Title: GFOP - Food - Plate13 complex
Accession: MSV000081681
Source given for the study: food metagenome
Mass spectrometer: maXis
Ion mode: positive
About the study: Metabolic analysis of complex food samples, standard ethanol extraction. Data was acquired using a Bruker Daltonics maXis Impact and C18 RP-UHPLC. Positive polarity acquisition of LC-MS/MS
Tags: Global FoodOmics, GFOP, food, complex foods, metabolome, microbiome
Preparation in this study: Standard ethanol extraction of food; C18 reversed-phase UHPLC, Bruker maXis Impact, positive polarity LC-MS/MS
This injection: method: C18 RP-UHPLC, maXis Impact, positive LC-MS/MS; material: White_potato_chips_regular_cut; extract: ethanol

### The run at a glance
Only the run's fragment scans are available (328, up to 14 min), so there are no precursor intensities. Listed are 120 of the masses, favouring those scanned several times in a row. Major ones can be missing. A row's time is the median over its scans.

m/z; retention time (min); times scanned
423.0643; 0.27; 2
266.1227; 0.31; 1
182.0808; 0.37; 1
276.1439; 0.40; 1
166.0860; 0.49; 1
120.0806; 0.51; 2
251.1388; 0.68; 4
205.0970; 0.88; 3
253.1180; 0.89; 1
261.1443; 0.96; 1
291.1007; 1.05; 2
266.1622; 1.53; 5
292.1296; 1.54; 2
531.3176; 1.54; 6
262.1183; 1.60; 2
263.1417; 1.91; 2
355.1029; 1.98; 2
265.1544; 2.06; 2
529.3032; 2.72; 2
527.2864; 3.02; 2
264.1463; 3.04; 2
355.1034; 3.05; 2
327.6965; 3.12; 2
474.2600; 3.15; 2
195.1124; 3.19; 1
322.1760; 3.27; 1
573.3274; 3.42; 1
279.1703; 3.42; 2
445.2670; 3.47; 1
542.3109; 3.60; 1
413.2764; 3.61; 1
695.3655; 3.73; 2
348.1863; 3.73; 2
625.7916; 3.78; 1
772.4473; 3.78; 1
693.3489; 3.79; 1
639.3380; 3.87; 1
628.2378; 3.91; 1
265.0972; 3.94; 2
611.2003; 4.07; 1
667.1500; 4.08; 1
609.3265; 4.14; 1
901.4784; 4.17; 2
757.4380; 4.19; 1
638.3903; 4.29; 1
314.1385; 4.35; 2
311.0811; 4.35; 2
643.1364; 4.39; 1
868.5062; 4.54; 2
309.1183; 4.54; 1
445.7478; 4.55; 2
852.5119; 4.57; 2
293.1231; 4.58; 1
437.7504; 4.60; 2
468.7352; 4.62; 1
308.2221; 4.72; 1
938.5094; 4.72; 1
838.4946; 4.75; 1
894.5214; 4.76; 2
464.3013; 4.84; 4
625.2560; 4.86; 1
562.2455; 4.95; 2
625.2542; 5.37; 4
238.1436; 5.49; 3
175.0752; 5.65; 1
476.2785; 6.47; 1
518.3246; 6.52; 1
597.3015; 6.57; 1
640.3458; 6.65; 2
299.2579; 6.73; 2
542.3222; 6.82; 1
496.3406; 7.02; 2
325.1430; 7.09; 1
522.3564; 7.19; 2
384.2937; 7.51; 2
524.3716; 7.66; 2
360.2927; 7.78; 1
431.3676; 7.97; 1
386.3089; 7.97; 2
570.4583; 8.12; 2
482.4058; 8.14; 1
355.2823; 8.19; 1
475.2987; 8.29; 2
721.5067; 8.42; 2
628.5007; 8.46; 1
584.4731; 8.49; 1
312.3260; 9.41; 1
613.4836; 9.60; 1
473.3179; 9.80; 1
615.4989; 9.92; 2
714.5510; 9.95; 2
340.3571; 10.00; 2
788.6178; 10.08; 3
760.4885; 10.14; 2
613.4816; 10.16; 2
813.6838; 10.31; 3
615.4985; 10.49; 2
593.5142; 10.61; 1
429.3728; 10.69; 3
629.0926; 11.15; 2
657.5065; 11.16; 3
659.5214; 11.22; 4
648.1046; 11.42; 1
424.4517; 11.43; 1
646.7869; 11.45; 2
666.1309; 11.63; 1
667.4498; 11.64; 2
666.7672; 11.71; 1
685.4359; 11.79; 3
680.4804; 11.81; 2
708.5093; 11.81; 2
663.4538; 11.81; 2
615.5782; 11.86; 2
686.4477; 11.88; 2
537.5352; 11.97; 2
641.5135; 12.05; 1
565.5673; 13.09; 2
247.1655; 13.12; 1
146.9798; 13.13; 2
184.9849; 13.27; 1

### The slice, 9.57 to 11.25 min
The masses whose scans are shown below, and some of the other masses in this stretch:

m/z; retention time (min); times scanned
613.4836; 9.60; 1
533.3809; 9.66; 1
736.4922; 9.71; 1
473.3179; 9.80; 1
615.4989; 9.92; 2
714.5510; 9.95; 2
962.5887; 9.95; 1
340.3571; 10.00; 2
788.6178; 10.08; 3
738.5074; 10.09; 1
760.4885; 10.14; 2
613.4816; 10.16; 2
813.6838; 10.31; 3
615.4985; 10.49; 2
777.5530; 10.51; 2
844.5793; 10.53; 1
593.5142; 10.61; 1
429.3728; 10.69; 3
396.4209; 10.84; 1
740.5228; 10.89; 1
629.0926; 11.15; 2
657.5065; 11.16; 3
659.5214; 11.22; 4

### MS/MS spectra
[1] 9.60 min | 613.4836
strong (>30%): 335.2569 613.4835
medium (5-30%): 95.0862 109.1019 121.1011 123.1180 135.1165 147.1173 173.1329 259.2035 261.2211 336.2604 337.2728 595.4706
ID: Ion C39H65O5+, likely [M+H]+ of C39H64O5; structure open. Confidence 0.85. Likely class: Glycerolipids.
Annotated peaks: 95.0862: C7H11+; 109.1019: C8H13+; 121.1011: C9H13+; 135.1165: C10H15+; 147.1173: C11H15+; 173.1329: C13H17+; 261.2211: C18H29O+; 335.2569: C21H35O3+; 337.2728: C21H37O3+; 595.4706: C39H63O4+ (loss of H2O); 613.4835: precursor

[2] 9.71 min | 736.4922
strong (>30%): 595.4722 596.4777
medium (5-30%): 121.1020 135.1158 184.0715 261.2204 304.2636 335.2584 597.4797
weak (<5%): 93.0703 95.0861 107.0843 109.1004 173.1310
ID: Ion formula C41H71NO8P+; adduct and structure open. Confidence 1.00. Likely class: Glycerophospholipids.
Annotated peaks: 93.0703: C7H9+; 121.1020: C9H13+; 135.1158: C10H15+; 261.2204: C18H29O+; 304.2636: C20H34NO+; 335.2584: C21H35O3+; 595.4722: C39H63O4+

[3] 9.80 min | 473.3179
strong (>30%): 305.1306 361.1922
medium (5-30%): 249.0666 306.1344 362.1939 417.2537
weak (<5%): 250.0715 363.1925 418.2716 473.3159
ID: Ion C29H46O3P+, likely [M+H]+ of C29H45O3P; structure open. Confidence 0.94. Likely class: Benzene and substituted derivatives.
Chance of each structure for C29H45O3P [M+H]+: CC(C)(C)c1ccc(OP(C)(=O)Oc2ccc(C(C)(C)C)cc2C(C)(C)C)c(C(C)(C)C)c1 25%; bis(2,4-ditert-butylphenyl) methyl phosphite, COP(Oc1ccc(C(C)(C)C)cc1C(C)(C)C)Oc1ccc(C(C)(C)C)cc1C(C)(C)C 14%; Cc1cc(C(C)(C)C)c(OP(O)Oc2ccc(C(C)(C)C)cc2C(C)(C)C)c(C(C)(C)C)c1 11%; other 50%
Annotated peaks: 249.0666: C13H14O3P+; 305.1306: C17H22O3P+; 361.1922: C21H30O3P+; 417.2537: C25H38O3P+ (loss of C4H8); 473.3159: precursor

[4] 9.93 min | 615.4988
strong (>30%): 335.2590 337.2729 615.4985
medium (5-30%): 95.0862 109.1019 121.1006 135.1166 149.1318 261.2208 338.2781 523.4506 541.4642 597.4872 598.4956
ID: Tentative composition C39H67O5+.
Annotated peaks: 95.0862: C7H11+; 109.1019: C8H13+; 121.1006: C9H13+; 135.1166: C10H15+; 149.1318: C11H17+; 261.2208: C18H29O+; 335.2590: C21H35O3+; 337.2729: C21H37O3+; 523.4506: C36H59O2+ (loss of C3H8O3); 597.4872: C39H65O4+ (loss of H2O); 598.4956: C39H66O4+•; 615.4985: precursor

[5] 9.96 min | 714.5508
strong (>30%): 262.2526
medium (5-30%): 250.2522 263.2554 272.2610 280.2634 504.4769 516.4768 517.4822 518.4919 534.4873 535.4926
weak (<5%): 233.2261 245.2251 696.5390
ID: Tentatively the lipid HexCer 34:2;O3 (C40H75NO9, [M+H]+). Confidence 0.53.
Annotated peaks: 245.2251: C18H29+; 250.2522: C17H32N+; 262.2526: C18H32N+; 280.2634: C18H34NO+; 504.4769: C33H62NO2+; 516.4768: C34H62NO2+; 518.4919: C34H64NO2+; 534.4873: C34H64NO3+; 696.5390: C40H74NO8+ (loss of H2O)

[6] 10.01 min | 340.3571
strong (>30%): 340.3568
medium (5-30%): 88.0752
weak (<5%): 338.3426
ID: Ion C22H46NO+, likely [M+H]+ of C22H45NO; structure open. Confidence 0.93.
Chance of each structure for C22H45NO [M+H]+: 4-octadecylmorpholine, CCCCCCCCCCCCCCCCCCN1CCOCC1 15%; N-octadecylbutanamide, CCCCCCCCCCCCCCCCCCNC(=O)CCC 4%; other 81%
Annotated peaks: 88.0752: C4H10NO+; 340.3568: precursor

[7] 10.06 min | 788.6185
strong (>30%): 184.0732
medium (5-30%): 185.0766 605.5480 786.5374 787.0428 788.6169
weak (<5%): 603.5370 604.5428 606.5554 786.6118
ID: Lipid: PC 36:1 (C44H86NO8P, [M+H]+).
Annotated peaks: 184.0732: C5H15NO4P+; 605.5480: C39H73O4+; 788.6169: precursor

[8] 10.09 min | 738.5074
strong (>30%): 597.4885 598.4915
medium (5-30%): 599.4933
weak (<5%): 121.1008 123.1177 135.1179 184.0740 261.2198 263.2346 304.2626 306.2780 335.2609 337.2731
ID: Lipid: PE 36:5 (C41H72NO8P, [M+H]+). Only the total of carbons and double bonds is known.
Annotated peaks: 597.4885: C39H65O4+

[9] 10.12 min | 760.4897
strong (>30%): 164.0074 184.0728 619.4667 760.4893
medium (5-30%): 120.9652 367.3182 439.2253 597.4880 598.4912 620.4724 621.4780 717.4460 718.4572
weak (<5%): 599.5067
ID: Comes out with scan 8, and together they fit one molecule, C41H72NO8P, as [M+H]+ there and [M+Na]+ here. So this ion is probably C41H72NNaO8P+.
Annotated peaks: 164.0074: C2H8NNaO4P+; 367.3182: C21H44NaO3+; 439.2253: C23H36O6P+; 717.4460: C39H67NaO8P+ (loss of C2H5N); 718.4572: C39H68NaO8P+•; 760.4893: precursor

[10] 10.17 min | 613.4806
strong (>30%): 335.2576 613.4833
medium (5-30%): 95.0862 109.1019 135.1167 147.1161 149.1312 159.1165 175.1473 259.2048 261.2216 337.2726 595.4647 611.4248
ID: Ion C39H65O5+, likely [M+H]+ of C39H64O5; structure open. Confidence 0.97. Likely class: Glycerolipids.
Annotated peaks: 95.0862: C7H11+; 109.1019: C8H13+; 135.1167: C10H15+; 147.1161: C11H15+; 159.1165: C12H15+; 175.1473: C13H19+; 259.2048: C18H27O+; 261.2216: C18H29O+; 335.2576: C21H35O3+; 337.2726: C21H37O3+; 613.4833: precursor

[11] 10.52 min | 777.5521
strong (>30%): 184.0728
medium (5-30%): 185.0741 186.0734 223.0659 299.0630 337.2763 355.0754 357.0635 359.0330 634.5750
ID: Tentatively the lipid SM 39:7;O3 (C44H77N2O7P, [M+H]+). Confidence 0.59.
Annotated peaks: 184.0728: C5H15NO4P+; 634.5750: C40H76NO4+

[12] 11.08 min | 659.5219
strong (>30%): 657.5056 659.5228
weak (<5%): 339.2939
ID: Ion formula C39H72NaO6+; adduct and structure open.

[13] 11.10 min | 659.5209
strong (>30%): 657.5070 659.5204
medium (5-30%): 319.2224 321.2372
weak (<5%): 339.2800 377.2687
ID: Ion formula C39H72NaO6+; adduct and structure open.

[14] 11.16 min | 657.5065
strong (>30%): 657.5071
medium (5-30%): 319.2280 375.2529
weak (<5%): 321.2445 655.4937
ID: Ion C39H70NaO6+, likely [M+Na]+ of C39H70O6; structure open. This scan alone may not settle the call. Confidence 0.86.
Annotated peaks: 319.2280: C20H31O3+; 375.2529: C23H35O4+; 657.5071: precursor

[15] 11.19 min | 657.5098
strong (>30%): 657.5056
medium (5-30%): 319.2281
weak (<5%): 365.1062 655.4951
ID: Ion formula C39H70NaO6+; adduct and structure open. This scan alone may not settle the call.

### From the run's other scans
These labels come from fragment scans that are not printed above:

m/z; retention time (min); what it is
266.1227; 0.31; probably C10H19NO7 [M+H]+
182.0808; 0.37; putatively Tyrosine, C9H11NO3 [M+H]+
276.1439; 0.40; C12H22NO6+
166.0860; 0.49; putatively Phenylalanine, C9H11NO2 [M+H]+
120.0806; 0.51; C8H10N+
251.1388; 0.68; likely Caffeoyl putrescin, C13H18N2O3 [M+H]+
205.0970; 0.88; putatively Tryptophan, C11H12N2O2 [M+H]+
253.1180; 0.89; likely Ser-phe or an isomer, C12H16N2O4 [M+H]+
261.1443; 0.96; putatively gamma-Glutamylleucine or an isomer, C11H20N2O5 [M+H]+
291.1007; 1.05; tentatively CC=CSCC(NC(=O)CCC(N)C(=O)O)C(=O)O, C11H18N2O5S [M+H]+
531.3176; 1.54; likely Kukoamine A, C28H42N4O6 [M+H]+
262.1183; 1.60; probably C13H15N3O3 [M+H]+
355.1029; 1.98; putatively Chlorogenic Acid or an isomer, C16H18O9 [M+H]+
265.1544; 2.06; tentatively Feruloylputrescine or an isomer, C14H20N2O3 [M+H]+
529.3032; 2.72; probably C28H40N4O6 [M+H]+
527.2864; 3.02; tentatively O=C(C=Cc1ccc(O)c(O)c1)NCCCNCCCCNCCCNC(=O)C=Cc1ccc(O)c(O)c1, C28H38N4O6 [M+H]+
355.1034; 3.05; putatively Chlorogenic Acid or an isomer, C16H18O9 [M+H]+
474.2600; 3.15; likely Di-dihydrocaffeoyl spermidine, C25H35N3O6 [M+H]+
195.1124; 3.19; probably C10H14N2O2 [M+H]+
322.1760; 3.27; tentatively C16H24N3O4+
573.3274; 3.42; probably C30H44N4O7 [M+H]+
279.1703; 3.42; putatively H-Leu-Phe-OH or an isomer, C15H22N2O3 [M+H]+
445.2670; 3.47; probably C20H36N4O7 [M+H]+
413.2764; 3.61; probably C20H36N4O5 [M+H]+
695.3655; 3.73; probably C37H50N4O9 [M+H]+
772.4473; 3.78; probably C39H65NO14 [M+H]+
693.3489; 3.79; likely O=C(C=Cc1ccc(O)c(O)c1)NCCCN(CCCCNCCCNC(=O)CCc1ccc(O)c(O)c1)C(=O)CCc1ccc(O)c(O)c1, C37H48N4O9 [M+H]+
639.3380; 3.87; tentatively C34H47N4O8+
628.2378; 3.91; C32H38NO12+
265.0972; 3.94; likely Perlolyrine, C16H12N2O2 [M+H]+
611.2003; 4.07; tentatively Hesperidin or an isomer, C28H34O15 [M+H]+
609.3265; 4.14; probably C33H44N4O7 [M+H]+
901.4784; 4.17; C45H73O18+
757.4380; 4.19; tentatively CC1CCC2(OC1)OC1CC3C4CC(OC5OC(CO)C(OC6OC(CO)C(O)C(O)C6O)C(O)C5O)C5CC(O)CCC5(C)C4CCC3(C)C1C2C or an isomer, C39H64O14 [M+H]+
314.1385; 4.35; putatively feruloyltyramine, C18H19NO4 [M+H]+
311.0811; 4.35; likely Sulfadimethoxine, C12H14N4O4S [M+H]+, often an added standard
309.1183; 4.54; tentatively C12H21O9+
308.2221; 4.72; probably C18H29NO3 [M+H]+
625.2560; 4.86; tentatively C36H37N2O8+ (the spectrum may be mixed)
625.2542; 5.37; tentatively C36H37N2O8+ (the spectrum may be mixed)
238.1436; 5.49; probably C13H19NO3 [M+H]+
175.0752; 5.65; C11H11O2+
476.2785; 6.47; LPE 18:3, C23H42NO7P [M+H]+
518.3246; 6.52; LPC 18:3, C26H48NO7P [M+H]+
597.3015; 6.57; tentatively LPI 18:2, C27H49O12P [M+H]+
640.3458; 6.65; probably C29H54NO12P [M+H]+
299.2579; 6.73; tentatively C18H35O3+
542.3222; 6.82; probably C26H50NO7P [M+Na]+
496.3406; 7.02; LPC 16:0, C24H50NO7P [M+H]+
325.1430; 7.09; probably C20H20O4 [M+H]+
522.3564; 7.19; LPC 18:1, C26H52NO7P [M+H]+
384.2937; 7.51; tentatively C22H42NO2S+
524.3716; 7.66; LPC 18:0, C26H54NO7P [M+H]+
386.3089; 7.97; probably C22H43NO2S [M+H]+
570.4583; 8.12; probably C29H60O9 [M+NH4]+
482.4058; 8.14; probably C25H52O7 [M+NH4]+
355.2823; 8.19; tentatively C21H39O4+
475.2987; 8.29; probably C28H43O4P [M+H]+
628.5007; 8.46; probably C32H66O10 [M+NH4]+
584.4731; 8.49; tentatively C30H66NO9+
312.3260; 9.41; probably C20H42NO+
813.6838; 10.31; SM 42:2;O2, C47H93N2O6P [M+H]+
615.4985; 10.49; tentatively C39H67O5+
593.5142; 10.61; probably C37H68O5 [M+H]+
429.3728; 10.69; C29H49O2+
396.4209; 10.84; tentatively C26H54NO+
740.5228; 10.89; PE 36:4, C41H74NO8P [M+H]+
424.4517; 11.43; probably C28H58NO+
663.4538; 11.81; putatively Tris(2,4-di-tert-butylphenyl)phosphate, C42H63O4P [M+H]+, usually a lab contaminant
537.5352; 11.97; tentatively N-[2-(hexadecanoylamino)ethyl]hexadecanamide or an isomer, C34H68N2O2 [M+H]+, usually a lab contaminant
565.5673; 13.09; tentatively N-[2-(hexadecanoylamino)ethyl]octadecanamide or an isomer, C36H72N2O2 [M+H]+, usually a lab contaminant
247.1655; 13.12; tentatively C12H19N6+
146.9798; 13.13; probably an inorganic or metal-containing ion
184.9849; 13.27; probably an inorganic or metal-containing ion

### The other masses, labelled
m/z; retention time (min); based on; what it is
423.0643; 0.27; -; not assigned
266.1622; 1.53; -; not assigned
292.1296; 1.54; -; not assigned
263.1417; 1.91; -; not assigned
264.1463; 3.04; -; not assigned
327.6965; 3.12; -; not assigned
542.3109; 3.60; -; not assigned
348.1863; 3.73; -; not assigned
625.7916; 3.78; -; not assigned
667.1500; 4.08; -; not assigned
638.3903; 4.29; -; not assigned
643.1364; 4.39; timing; probably [2M+Na]+ of the molecule that gives 311.0811 (likely Sulfadimethoxine), often an added standard
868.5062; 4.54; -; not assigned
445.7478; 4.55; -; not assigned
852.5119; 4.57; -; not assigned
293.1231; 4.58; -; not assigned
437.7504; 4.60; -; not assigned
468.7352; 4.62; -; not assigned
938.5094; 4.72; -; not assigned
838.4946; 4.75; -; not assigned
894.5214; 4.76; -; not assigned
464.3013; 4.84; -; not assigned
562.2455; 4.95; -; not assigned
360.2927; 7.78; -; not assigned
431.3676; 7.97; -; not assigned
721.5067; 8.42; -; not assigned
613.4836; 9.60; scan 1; probably C39H64O5 [M+H]+
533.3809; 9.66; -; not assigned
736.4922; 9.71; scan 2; C41H71NO8P+
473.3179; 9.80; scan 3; probably C29H45O3P [M+H]+
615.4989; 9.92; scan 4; tentatively C39H67O5+
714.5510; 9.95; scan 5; tentatively HexCer 34:2;O3, C40H75NO9 [M+H]+
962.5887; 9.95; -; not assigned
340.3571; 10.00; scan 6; probably C22H45NO [M+H]+
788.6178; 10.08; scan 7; PC 36:1, C44H86NO8P [M+H]+
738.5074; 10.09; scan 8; PE 36:5, C41H72NO8P [M+H]+
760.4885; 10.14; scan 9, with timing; probably [M+Na]+ of the molecule that gives 738.5074 (PE 36:5)
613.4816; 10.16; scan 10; probably C39H64O5 [M+H]+
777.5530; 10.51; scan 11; tentatively SM 39:7;O3, C44H77N2O7P [M+H]+
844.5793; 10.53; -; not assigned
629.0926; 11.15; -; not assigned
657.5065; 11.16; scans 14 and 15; probably C39H70O6 [M+Na]+
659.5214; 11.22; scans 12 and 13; probably C39H72NaO6+
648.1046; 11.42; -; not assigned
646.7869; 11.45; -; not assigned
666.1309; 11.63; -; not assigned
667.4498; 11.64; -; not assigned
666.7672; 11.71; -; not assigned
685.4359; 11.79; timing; probably [M+Na]+ of the molecule that gives 663.4538 (putatively Tris(2,4-di-tert-butylphenyl)phosphate), usually a lab contaminant
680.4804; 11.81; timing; probably [M+NH4]+ of the molecule that gives 663.4538 (putatively Tris(2,4-di-tert-butylphenyl)phosphate), usually a lab contaminant
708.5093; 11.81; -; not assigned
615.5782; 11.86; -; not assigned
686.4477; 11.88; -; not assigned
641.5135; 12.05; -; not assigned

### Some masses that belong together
- At 4.35 min, 2 masses probably come from one molecule, likely Sulfadimethoxine (C12H14N4O4S), often an added standard: 311.0811 [M+H]+ and 643.1364 [2M+Na]+.
- At 10.09 min, 2 masses probably come from one molecule, PE 36:5 (C41H72NO8P): 738.5074 [M+H]+ and 760.4885 [M+Na]+.
- At 11.81 min, 3 masses probably come from one molecule, putatively Tris(2,4-di-tert-butylphenyl)phosphate (C42H63O4P), usually a lab contaminant: 663.4538 [M+H]+, 685.4359 [M+Na]+ and 680.4804 [M+NH4]+.